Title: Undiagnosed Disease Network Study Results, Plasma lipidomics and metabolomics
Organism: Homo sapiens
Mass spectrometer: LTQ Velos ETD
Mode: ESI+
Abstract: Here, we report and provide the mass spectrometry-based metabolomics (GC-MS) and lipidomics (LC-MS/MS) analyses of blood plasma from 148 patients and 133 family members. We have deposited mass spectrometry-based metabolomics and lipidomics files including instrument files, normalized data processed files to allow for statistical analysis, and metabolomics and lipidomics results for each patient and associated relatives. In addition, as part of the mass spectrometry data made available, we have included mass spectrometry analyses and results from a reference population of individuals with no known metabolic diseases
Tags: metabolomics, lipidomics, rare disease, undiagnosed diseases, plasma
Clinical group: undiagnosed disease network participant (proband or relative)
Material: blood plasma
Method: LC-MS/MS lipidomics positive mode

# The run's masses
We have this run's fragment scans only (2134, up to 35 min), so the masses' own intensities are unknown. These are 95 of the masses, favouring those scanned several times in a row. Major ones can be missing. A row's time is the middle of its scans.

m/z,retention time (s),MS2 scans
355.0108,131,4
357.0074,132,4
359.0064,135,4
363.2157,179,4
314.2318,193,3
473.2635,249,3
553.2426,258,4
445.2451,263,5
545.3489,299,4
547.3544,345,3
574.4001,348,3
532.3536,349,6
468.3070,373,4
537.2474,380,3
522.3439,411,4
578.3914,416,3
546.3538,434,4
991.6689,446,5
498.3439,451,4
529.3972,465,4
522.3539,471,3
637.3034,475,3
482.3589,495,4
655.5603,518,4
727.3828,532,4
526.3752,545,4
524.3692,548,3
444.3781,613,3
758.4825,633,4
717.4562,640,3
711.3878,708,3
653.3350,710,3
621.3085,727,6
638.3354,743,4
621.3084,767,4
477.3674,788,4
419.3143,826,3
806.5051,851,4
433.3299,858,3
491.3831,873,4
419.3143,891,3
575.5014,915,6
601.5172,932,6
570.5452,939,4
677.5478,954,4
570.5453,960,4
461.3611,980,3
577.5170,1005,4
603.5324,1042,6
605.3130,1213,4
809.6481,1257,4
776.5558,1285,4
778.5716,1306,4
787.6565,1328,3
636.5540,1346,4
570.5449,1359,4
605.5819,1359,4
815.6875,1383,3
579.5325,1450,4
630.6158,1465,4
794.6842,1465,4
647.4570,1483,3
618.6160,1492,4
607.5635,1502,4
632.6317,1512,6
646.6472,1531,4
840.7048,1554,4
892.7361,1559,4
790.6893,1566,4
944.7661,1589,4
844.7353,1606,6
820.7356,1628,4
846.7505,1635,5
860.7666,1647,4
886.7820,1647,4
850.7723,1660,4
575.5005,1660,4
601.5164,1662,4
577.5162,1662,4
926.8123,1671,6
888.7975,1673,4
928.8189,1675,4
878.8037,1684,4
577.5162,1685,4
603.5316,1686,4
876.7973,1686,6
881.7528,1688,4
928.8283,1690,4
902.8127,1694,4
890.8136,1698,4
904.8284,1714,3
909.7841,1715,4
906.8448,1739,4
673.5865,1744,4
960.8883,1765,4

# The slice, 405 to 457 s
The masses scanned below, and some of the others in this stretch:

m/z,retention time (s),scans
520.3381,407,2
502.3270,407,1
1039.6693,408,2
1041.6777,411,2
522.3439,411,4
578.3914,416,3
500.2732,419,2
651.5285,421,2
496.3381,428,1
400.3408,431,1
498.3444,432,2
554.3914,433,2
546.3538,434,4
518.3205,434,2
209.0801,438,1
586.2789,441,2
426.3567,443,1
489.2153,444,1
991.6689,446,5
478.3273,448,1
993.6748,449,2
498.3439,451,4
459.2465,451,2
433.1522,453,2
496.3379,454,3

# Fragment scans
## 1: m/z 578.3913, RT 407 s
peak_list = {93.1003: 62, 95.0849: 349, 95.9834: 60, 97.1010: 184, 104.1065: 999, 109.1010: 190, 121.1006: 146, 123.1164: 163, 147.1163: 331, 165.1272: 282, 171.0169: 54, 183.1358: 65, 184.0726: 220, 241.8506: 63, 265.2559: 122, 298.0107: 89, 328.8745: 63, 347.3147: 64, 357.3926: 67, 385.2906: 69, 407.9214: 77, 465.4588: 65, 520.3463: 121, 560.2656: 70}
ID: By mass alone: 165.1272 C11H17O+, 147.1163 C11H15+, 123.1164 C9H15+, 121.1006 C9H13+, 109.1010 C8H13+, 104.1065 C5H14NO+, 97.1010 C7H13+, 95.0849 C7H11+. Formula: undetermined. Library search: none.

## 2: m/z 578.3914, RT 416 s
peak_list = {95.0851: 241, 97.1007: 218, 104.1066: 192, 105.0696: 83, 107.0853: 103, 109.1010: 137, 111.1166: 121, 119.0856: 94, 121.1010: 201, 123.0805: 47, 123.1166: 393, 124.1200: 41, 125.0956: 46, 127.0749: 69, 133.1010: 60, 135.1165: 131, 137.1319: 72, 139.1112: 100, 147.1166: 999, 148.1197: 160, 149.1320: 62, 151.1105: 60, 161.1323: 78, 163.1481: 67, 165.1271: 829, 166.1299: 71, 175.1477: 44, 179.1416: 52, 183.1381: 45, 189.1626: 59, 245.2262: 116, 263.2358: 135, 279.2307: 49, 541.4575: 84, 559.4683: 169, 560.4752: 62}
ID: By mass alone: 165.1271 C11H17O+, 163.1481 C12H19+, 161.1323 C12H17+, 149.1320 C11H17+, 147.1166 C11H15+, 139.1112 C9H15O+, 137.1319 C10H17+, 135.1165 C10H15+, 133.1010 C10H13+, 127.0749 C7H11O2+, 123.1166 C9H15+, 121.1010 C9H13+, 119.0856 C9H11+, 111.1166 C8H15+, 109.1010 C8H13+, 107.0853 C8H11+, 105.0696 C8H9+, 104.1066 C5H14NO+, 97.1007 C7H13+, 95.0851 C7H11+. Formula: undetermined. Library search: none.

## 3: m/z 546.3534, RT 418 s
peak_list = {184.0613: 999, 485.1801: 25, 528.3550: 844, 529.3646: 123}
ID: Ion formula probably C28H53NO7P+. A better scan would help confirm this.

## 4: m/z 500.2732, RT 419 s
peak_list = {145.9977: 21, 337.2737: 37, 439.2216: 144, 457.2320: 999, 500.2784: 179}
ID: Tentatively the lipid LPE 18:2 (C23H44NO7P, [M+Na]+). Confidence 0.52.
Peaks:
m/z 439.2216 C21H37NaO6P+
m/z 457.2320 C21H39NaO7P+
m/z 500.2784 C23H44NNaO7P+ (precursor)

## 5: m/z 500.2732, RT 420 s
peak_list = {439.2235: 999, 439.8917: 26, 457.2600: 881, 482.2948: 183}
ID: Composition C23H44NNaO7P+; not identified further. A better scan would help confirm this.

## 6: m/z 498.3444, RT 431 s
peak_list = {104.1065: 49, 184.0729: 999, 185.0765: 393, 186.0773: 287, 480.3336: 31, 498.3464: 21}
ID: Ion formula probably C24H51NO7P+. The selected precursor is its M+2 isotope peak. Confidence 0.82.

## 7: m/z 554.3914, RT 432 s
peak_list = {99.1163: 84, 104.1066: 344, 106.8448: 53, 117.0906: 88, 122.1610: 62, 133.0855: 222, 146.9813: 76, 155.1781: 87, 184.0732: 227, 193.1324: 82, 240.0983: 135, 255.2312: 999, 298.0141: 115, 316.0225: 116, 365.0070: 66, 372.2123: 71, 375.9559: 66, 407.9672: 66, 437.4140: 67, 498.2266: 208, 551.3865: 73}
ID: By mass alone: 133.0855 C6H13O3+, 117.0906 C6H13O2+, 104.1066 C5H14NO+, 99.1163 C7H15+. Formula: undetermined. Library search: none.

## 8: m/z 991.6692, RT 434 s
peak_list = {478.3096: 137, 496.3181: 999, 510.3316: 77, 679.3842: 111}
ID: Ion formula probably C48H101N2O14P2+. A better scan would help confirm this. Confidence 0.70.
Peaks:
m/z 478.3096 C34H40NO+
m/z 510.3316 C28H49NO5P+

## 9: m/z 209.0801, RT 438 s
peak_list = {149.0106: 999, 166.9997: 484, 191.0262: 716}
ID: Ion formula probably C11H13O4+. Much of the strong signal is not assigned to this ion.

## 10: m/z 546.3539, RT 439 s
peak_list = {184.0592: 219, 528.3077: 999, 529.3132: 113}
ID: Composition C28H53NO7P+; not identified further. A better scan would help confirm this. Much of the strong signal is not assigned to this ion.

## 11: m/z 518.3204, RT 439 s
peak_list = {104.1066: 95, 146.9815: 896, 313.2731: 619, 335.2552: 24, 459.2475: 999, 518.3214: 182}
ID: Tentatively the lipid LPC 16:0 (C24H50NO7P, [M+Na]+). Confidence 0.64.
Peaks:
m/z 104.1066 C5H14NO+
m/z 146.9815 C2H5NaO4P+
m/z 313.2731 C19H37O3+
m/z 459.2475 C21H41NaO7P+
m/z 518.3214 C24H50NNaO7P+ (precursor)

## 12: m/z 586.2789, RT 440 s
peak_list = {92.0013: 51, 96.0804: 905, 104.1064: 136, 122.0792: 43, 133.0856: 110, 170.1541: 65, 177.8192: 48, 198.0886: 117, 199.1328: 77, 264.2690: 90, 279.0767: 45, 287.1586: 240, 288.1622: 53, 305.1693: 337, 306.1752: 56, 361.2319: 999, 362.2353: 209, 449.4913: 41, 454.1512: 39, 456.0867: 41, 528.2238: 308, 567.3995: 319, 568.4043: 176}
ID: By mass alone: 170.1541 C10H20NO+, 133.0856 C6H13O3+, 104.1064 C5H14NO+, 96.0804 C6H10N+. Formula: undetermined. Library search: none.

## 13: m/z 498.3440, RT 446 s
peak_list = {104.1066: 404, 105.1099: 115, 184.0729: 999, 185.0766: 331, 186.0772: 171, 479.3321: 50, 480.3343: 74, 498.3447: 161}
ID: Ion formula probably C24H51NO7P+. The selected precursor is its M+2 isotope peak. Confidence 0.76.

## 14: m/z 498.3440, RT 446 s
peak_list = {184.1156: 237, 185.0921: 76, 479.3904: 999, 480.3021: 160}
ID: Ion formula probably C24H51NO7P+. The selected precursor is its M+2 isotope peak.

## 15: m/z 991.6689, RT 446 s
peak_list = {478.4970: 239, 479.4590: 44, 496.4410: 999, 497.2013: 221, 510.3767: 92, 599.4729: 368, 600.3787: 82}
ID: Ion formula probably C48H101N2O14P2+. Confidence 0.50.
Peaks:
m/z 478.4970 C32H64NO+
m/z 510.3767 C29H52NO6+
m/z 599.4729 C30H68N2O7P+
m/z 600.3787 C28H60NO8P2+

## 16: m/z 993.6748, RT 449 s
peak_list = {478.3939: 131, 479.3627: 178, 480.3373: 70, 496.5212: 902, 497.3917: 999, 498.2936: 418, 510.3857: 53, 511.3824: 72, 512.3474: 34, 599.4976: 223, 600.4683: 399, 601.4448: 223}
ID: Ion formula probably C48H101N2O14P2+. The selected precursor is its M+2 isotope peak. Confidence 0.86.

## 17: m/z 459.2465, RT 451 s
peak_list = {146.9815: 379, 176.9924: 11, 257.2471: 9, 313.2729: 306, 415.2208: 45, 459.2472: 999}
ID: Tentatively C=COP(=O)(O)OCC(O)COC(=O)CCCCCCCCCCCCCCC or a related isomer (C21H41O7P, [M+Na]+). Confidence 0.51.
Peaks:
m/z 146.9815 C2H5NaO4P+
m/z 313.2729 C19H37O3+
m/z 415.2208 C19H37NaO6P+
m/z 459.2472 C21H41NaO7P+ (precursor)
Structure candidates for C21H41O7P [M+Na]+, most likely first:
0.25 C=COP(=O)(O)OCC(O)COC(=O)CCCCCCCCCCCCCCC
0.10 CCCCCCCCCCCCCCCC(=O)OCC(O)COP1(=O)OCCO1 (in silico)
0.65 something else

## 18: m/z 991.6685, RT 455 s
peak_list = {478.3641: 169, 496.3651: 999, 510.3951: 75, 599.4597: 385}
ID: Composition C48H101N2O14P2+; not identified further. A better scan would help confirm this. Confidence 0.97.
Peaks:
m/z 478.3641 C25H53NO5P+
m/z 599.4597 C33H63N2O7+

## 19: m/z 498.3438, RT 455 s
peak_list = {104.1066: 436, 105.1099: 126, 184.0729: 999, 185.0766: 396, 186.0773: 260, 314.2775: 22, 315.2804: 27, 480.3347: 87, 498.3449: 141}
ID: Ion formula probably C24H51NO7P+. The selected precursor is its M+2 isotope peak. Confidence 0.71.

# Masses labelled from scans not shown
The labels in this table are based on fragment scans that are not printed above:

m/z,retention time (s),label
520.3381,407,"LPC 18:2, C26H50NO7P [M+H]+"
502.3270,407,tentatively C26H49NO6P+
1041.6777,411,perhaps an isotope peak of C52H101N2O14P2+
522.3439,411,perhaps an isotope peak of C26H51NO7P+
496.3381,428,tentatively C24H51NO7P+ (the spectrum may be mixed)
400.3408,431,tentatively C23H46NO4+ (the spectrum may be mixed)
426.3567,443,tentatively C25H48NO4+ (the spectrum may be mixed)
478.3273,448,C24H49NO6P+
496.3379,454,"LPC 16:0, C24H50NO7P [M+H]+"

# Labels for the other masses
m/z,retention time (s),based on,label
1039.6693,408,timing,probably [2M+H]+ of the molecule that gives 520.3381 (LPC 18:2)
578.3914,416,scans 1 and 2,not assigned
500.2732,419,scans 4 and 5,"tentatively LPE 18:2, C23H44NO7P [M+Na]+"
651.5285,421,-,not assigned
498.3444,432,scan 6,perhaps an isotope peak of C24H51NO7P+
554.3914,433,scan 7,not assigned
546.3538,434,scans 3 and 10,tentatively C28H53NO7P+
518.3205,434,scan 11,"tentatively LPC 16:0, C24H50NO7P [M+Na]+"
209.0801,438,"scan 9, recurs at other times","tentatively C11H13O4+ (the spectrum may be mixed) (perhaps background, or a peak's tail)"
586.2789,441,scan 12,not assigned
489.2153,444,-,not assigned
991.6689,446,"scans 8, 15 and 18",tentatively C48H101N2O14P2+
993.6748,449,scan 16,perhaps an isotope peak of C48H101N2O14P2+
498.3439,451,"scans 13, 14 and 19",perhaps an isotope peak of C24H51NO7P+
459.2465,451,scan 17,"tentatively C=COP(=O)(O)OCC(O)COC(=O)CCCCCCCCCCCCCCC or an isomer, C21H41O7P [M+Na]+"
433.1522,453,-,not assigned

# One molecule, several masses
- At 407 s, 2 masses probably come from one molecule, LPC 18:2 (C26H50NO7P): 520.3381 [M+H]+ and 1039.6693 [2M+H]+.